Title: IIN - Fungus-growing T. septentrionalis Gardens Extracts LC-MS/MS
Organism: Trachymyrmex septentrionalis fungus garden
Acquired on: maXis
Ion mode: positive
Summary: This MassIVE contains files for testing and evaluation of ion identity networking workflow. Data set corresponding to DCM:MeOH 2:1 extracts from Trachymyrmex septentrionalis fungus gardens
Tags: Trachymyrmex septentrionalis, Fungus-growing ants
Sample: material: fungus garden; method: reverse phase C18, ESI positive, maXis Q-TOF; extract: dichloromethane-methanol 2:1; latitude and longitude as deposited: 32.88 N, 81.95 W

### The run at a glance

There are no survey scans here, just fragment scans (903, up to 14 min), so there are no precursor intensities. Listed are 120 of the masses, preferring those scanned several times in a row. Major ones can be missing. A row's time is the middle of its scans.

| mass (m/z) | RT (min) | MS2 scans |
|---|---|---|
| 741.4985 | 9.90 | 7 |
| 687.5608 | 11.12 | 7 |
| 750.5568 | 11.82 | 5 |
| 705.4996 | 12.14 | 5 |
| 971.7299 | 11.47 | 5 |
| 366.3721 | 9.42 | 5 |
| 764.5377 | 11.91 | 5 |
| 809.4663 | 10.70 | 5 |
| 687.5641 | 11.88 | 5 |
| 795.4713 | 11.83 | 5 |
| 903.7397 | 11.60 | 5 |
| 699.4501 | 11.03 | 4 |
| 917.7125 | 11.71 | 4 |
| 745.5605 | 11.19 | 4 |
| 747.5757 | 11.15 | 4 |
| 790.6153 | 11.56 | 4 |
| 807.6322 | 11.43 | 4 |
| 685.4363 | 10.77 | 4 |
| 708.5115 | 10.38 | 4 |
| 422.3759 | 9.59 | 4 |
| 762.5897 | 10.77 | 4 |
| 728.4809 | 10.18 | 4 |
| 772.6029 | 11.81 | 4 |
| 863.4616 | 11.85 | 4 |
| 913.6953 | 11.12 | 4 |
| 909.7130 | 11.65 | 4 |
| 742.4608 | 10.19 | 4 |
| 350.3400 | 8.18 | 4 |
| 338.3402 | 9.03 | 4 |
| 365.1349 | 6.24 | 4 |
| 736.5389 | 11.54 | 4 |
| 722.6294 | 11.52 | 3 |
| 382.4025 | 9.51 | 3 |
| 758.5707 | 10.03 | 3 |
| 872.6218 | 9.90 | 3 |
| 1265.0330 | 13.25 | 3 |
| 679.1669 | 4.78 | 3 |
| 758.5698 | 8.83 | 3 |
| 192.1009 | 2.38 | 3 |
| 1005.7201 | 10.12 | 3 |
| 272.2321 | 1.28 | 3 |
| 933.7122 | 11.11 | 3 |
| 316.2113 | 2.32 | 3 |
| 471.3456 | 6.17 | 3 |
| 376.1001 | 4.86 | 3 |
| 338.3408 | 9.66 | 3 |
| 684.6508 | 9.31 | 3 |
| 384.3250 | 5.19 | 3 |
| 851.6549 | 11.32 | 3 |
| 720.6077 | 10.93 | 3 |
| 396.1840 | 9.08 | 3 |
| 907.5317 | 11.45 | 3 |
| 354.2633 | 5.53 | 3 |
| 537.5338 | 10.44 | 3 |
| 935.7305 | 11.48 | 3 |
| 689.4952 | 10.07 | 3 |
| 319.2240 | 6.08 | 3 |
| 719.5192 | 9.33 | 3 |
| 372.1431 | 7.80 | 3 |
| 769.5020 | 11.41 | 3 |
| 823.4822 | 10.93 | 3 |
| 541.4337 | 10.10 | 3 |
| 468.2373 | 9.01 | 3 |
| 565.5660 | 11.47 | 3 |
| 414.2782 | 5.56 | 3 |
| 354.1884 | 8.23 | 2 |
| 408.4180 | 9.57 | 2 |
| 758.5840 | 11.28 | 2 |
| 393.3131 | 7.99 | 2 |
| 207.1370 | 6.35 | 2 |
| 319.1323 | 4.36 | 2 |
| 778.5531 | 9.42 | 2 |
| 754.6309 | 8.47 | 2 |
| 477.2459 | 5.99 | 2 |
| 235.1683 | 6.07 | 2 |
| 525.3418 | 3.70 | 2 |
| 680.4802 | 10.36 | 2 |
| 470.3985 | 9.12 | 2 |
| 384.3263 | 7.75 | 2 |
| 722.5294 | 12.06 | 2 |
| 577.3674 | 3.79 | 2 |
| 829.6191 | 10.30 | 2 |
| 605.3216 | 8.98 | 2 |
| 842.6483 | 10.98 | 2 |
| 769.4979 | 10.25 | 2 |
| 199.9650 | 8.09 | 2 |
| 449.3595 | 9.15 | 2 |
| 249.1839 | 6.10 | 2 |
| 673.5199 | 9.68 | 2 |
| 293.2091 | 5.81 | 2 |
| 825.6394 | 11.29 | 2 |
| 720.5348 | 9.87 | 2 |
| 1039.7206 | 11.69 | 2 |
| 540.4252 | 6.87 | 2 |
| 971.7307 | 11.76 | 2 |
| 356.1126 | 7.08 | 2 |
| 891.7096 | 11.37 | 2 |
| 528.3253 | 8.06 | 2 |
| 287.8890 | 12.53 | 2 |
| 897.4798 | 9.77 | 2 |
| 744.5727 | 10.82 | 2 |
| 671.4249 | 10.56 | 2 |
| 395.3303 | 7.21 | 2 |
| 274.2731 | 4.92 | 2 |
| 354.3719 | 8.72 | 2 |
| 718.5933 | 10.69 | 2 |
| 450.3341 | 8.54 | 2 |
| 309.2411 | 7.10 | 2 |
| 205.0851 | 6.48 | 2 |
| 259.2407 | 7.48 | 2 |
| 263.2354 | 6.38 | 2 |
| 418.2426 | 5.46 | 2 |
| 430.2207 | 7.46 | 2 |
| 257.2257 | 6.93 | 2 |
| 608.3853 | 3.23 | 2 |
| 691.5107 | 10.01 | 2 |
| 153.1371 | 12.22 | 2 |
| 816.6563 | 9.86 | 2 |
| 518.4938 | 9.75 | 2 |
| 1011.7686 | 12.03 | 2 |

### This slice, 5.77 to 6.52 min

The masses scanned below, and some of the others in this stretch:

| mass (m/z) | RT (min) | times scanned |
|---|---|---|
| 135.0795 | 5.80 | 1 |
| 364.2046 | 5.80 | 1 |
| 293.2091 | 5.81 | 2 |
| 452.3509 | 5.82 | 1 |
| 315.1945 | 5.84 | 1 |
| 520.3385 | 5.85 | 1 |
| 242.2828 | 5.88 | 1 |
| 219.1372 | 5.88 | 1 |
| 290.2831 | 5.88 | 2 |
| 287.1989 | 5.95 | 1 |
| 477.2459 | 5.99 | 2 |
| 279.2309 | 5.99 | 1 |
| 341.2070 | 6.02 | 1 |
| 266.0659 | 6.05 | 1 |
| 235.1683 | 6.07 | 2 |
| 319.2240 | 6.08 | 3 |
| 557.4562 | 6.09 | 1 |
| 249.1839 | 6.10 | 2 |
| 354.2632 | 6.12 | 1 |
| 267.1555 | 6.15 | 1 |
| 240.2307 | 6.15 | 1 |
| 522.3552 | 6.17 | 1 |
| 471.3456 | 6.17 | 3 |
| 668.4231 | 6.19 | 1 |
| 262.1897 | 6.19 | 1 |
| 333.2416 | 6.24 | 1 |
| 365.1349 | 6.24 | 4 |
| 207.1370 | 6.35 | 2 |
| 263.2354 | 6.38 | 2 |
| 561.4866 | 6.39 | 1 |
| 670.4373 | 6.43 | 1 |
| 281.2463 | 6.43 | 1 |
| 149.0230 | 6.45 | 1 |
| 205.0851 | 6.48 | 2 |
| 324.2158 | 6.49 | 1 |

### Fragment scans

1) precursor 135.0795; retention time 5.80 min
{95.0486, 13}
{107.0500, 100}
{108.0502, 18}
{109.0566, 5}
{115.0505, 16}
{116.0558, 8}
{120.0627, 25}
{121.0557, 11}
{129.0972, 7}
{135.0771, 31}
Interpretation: Ion formula probably C9H11O+.
Chance of each structure for C9H10O [M+H]+: Chavicol, C=CCc1ccc(O)cc1: 0.07 | 2-ethyl-5-methyl-7-oxabicyclo[4.1.0]hepta-1,3,5-triene, CCc1ccc(C)c2c1O2: 0.04 | not listed: 0.89
Annotated peaks: 95.0486 = C6H7O+ | 107.0500 = C7H7O+

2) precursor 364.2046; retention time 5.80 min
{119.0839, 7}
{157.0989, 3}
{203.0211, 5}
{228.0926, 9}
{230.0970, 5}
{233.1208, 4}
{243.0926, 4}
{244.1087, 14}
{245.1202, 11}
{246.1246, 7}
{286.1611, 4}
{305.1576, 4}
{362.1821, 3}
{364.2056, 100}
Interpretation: Ion formula probably C27H26N+. This scan alone may not settle the call.

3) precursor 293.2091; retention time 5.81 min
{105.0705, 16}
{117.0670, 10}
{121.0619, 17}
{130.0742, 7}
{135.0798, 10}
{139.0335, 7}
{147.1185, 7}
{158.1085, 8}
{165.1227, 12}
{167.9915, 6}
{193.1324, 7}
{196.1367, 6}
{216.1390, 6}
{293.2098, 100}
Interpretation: Tentative formulas, best first: C13H29N2O5+, score 0.27.

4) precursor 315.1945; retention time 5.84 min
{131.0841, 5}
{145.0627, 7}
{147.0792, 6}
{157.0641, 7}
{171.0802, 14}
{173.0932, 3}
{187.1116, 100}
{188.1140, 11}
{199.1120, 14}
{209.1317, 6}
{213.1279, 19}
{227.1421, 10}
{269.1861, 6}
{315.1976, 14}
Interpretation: Neutral formula C20H26O3 ([M+H]+); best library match 1,4a-dimethyl-9-oxo-7-propan-2-yl-3,4,10,10a-tetrahydro-2H-phenanthrene-1-carboxylic acid, SMILES CC(C)c1ccc2c(c1)C(=O)CC1C(C)(C(=O)O)CCCC21C. (Lipids and lipid-like molecules > Prenol lipids).
Annotated peaks: 131.0841 = C10H11+ | 147.0792 = C10H11O+ | 157.0641 = C11H9O+ | 171.0802 = C12H11O+ | 187.1116 = C13H15O+ | 199.1120 = C14H15O+ | 209.1317 = C16H17+ | 213.1279 = C15H17O+ | 227.1421 = C16H19O+ | 315.1976 = precursor

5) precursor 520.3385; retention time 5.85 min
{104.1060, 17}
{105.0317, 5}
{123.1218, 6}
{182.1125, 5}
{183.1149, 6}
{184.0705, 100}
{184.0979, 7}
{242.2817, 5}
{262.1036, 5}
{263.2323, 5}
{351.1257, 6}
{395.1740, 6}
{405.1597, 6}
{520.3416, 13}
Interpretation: Ion formula C26H51NO7P+; adduct and structure open.

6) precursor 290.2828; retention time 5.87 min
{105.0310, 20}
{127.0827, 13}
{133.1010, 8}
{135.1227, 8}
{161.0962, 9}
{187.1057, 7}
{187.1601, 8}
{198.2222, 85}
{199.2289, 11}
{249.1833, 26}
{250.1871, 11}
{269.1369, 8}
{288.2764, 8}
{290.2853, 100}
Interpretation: Ion formula probably C20H36N+. Likely class: Benzene and substituted derivatives.
Annotated peaks: 133.1010 = C10H13+ | 198.2222 = C13H28N+ | 290.2853 = precursor

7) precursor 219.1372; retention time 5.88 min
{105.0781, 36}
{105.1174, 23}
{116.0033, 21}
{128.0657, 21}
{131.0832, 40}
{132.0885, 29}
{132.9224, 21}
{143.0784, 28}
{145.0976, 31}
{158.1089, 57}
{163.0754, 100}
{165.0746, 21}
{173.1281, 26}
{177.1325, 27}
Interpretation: Losses from the precursor: C4H8 to 163.0754.

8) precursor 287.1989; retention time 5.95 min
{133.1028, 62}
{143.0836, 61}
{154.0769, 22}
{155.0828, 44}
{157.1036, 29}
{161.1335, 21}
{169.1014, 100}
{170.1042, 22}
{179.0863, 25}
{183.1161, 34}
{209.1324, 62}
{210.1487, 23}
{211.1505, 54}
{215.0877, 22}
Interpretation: Ion formula probably C19H27O2+. Much of the strong signal is not assigned to this ion.

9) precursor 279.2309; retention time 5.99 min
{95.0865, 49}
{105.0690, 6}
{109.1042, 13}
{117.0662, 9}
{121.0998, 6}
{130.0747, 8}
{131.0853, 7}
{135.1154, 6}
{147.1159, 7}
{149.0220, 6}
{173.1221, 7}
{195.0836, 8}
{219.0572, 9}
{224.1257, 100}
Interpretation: Ion formula probably C18H31O2+. Much of the strong signal is not assigned to this ion.

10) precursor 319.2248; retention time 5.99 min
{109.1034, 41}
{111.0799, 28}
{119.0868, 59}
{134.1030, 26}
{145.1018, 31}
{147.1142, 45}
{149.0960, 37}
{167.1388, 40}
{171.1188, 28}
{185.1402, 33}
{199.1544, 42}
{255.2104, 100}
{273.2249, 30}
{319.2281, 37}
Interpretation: Ion formula C20H31O3+; adduct and structure open. Much of the strong signal is not assigned to this ion.

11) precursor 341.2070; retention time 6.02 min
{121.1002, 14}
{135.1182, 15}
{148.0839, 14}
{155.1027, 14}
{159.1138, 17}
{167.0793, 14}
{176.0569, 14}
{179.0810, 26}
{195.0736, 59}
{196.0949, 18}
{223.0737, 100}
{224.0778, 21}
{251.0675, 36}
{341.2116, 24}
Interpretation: Ion formula C20H30NaO3+; adduct and structure open. This ion alone may not settle the call. Much of the strong signal is not assigned to this ion.

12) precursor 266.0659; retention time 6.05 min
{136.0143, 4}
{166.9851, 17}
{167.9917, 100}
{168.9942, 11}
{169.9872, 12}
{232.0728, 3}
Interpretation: Tentative formulas, best first: C12H12NO6+, score 0.89. Top candidate: [M+H]+ of C12H11NO6.

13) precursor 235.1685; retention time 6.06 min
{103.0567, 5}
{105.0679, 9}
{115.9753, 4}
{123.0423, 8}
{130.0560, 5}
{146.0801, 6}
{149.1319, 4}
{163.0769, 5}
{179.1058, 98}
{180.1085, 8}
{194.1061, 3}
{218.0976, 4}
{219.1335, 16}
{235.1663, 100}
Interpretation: Tentative formulas, best first: C15H23O2+, score 0.09. Losses from the precursor: C4H8 to 179.1058.

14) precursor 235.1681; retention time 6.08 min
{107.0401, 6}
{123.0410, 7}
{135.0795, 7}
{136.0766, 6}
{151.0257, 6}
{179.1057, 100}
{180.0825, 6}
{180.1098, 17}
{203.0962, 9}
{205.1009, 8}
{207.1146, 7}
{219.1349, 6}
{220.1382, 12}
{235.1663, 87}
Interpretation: Losses from the precursor: C4H8 to 179.1057.

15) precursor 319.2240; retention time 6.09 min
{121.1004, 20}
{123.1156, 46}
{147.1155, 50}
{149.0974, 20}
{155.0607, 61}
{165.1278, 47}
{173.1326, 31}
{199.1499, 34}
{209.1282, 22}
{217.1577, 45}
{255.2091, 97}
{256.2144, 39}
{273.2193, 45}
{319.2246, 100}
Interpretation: Ion formula probably C20H31O3+.
Annotated peaks: 121.1004 = C9H13+ | 123.1156 = C9H15+ | 147.1155 = C11H15+ | 149.0974 = C10H13O+ | 165.1278 = C11H17O+ | 173.1326 = C13H17+ | 217.1577 = C15H21O+ | 255.2091 = C19H27+ | 273.2193 = C19H29O+ | 319.2246 = precursor

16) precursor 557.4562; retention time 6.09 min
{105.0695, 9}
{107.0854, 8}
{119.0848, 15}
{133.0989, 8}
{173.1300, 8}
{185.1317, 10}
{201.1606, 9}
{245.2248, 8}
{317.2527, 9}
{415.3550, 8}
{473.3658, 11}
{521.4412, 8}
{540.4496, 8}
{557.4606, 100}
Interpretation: Ion formula probably C36H61O4+.
Annotated peaks: 105.0695 = C8H9+ | 107.0854 = C8H11+ | 119.0848 = C9H11+ | 185.1317 = C14H17+ | 245.2248 = C18H29+ | 415.3550 = C28H47O2+ | 473.3658 = C30H49O4+ | 557.4606 = precursor

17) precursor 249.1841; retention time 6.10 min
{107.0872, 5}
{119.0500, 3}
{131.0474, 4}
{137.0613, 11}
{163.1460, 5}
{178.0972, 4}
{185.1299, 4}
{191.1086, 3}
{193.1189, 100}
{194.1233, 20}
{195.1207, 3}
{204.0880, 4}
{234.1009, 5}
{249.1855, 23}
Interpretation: Ion formula C16H25O2+; adduct and structure open. This scan alone may not settle the call. Much of the strong signal is not assigned to this ion.

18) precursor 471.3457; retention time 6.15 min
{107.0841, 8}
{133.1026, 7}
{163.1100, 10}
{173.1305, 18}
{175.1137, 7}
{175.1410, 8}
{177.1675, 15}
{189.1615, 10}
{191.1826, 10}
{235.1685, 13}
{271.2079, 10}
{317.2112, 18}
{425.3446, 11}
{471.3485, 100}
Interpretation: Ion formula C30H47O4+; adduct and structure open.

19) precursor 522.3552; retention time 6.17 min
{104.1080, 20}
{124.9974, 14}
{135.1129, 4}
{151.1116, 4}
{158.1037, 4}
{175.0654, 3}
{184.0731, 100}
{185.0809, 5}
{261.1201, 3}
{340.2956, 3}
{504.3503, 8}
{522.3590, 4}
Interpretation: lysophosphatidylcholine; LPC 18:1; C26H52NO7P; [M+H]+. Double-bond position and branching are not determined.
Annotated peaks: 104.1080 = C5H14NO+ | 184.0731 = C5H15NO4P+ | 185.0809 = C9H13O4+ | 522.3590 = precursor

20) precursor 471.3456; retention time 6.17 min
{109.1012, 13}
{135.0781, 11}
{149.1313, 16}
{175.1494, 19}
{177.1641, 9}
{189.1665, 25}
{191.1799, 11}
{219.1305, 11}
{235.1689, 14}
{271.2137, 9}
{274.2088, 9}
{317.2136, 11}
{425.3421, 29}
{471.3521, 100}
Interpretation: Losses from the precursor: CH2O2 to 425.3421. Small ions: 109.1012 C8H13+.

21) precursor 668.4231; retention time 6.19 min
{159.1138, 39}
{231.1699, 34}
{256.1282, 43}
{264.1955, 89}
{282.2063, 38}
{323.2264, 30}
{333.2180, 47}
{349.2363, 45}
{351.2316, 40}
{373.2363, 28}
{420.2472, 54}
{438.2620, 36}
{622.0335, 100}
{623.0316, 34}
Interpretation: C33H58N5O9+; most likely C33H57N5O9 as [M+H]+. No structure assigned.
Chance of each structure for C33H57N5O9 [M+H]+: Stephensiolide F, CCCCCCC=CCCCC(=O)NC1C(=O)NC(CO)C(=O)NC(CO)C(=O)NC(C(C)C)C(=O)NC(C(C)CC)C(=O)OC1C: 0.38 | not listed: 0.62
Annotated peaks: 159.1138 = C7H15N2O2+ | 231.1699 = C11H23N2O3+ | 256.1282 = C11H18N3O4+ | 264.1955 = C16H26NO2+ | 282.2063 = C16H28NO3+ | 323.2264 = C13H31N4O5+ | 333.2180 = C19H29N2O3+ | 351.2316 = C24H31O2+ | 373.2363 = C23H33O4+ | 438.2620 = C22H36N3O6+

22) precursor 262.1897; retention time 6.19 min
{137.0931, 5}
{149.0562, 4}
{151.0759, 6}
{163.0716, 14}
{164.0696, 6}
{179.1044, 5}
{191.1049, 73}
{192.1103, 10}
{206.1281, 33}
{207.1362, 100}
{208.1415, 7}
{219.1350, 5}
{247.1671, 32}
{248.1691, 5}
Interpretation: Tentative formulas, best first: C15H24N3O+, score 0.17. Losses from the precursor: C4H8 to 206.1281.

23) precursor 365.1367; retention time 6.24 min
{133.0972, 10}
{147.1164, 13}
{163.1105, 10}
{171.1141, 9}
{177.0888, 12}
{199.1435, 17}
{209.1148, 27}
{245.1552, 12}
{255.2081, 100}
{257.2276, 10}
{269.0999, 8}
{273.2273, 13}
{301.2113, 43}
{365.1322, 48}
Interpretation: Ion formula probably C20H22NaO5+. This ion alone may not settle the call. Much of the strong signal is not assigned to this ion.

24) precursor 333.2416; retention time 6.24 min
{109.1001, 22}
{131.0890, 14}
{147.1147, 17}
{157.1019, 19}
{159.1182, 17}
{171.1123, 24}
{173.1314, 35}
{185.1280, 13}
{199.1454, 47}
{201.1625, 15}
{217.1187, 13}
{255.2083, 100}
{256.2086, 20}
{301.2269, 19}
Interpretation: Ion formula C21H33O3+; adduct and structure open.

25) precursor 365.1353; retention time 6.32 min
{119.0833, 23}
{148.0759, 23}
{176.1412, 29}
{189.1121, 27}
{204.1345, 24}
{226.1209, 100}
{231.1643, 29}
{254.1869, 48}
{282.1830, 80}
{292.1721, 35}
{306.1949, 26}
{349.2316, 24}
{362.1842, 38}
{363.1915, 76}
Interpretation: Ion formula probably C20H22NaO5+. This ion alone may not settle the call.

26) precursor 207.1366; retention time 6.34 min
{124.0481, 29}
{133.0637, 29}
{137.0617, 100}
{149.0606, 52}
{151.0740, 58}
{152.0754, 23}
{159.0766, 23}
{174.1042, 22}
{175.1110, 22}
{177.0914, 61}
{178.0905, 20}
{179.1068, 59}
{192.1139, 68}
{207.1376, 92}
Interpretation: Ion formula C13H19O2+; adduct and structure open. This scan alone may not settle the call.

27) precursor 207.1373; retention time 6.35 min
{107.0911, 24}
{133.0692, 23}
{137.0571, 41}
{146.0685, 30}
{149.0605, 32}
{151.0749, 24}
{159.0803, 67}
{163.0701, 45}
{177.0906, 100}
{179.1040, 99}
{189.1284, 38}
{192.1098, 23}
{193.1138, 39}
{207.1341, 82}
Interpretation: Losses from the precursor: C4H8 to 151.0749.

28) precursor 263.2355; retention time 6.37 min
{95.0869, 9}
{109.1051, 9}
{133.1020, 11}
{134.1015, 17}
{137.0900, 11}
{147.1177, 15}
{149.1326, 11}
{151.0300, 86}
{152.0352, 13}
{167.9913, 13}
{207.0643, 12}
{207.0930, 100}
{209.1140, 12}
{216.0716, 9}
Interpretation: Small ions: 149.1326 C11H17+, 133.1020 C10H13+.

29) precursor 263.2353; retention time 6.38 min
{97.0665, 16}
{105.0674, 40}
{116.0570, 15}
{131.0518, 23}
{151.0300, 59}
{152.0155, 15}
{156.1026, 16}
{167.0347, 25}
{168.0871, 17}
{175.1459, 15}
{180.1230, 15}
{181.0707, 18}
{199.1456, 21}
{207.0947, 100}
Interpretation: No confident match or formula.

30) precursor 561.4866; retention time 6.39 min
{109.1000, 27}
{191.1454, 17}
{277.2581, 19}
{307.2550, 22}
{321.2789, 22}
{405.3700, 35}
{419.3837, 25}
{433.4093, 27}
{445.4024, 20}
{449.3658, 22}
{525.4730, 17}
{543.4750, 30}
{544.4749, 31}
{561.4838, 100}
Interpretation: Ion formula probably C36H65O4+.

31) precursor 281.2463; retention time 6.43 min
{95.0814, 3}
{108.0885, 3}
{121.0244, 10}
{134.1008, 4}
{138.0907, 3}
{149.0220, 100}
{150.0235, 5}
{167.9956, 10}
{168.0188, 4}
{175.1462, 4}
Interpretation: Ion formula probably C18H33O2+. The call may need more than this one scan. Much of the strong signal is not assigned to this ion.

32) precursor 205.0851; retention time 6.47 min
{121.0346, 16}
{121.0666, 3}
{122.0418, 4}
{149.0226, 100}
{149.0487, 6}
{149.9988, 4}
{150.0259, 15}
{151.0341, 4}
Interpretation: C12H13O3+; most likely C12H12O3 as [M+H]+. No structure assigned. This scan alone may not settle the call.
Annotated peaks: 149.0226 = C8H5O3+

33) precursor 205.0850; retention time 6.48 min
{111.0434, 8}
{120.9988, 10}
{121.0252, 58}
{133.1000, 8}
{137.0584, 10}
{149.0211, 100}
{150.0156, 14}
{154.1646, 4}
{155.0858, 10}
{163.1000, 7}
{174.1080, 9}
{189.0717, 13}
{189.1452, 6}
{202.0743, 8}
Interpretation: C12H13O3+; most likely C12H12O3 as [M+H]+. No structure assigned. Much of the strong signal is not assigned to this ion.

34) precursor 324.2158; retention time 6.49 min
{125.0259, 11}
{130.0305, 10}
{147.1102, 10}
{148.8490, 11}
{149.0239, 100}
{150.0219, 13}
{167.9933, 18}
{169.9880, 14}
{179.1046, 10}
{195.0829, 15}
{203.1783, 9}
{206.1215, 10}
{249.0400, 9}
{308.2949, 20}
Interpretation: Ion formula probably C18H30NO4+. Much of the strong signal is not assigned to this ion.

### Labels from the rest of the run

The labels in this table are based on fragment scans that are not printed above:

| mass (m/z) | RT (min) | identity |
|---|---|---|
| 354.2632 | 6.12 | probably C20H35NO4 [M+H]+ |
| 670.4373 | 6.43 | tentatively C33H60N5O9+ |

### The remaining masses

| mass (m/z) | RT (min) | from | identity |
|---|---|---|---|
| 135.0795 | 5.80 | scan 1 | tentatively C9H11O+ |
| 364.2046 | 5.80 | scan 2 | tentatively C27H26N+ |
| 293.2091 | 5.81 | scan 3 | unlabelled |
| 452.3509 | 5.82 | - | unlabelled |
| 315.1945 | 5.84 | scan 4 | putatively 1,4a-dimethyl-9-oxo-7-propan-2-yl-3,4,10,10a-tetrahydro-2H-phenanthrene-1-carboxylic acid, C20H26O3 [M+H]+ |
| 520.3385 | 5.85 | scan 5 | probably C26H51NO7P+ |
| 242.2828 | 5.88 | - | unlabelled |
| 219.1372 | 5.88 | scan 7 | unlabelled |
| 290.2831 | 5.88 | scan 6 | tentatively C20H36N+ |
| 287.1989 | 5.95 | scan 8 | tentatively C19H27O2+ (the spectrum may be mixed) |
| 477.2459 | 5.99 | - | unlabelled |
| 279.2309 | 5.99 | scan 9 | tentatively C18H31O2+ (the spectrum may be mixed) |
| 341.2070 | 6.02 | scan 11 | probably C20H30NaO3+ (the spectrum may be mixed) |
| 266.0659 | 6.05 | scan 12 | unlabelled |
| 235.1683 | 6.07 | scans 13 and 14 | unlabelled |
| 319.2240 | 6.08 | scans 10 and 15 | probably C20H31O3+ (the spectrum may be mixed) |
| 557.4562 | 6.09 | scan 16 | tentatively C36H61O4+ |
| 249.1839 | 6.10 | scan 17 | probably C16H25O2+ (the spectrum may be mixed) |
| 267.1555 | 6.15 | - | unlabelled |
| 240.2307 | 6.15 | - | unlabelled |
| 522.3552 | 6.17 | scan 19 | LPC 18:1, C26H52NO7P [M+H]+ |
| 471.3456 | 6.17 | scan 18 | probably C30H47O4+ |
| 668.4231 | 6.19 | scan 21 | probably C33H57N5O9 [M+H]+ |
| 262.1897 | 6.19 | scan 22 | unlabelled |
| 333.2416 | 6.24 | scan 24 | probably C21H33O3+ |
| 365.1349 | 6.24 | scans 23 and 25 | tentatively C20H22NaO5+ (the spectrum may be mixed) |
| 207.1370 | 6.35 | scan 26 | probably C13H19O2+ |
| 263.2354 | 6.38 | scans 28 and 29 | unlabelled |
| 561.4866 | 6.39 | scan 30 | tentatively C36H65O4+ |
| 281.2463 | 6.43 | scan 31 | tentatively C18H33O2+ (the spectrum may be mixed) |
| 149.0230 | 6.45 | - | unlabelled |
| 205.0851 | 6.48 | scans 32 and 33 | probably C12H12O3 [M+H]+ |
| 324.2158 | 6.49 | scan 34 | tentatively C18H30NO4+ (the spectrum may be mixed) |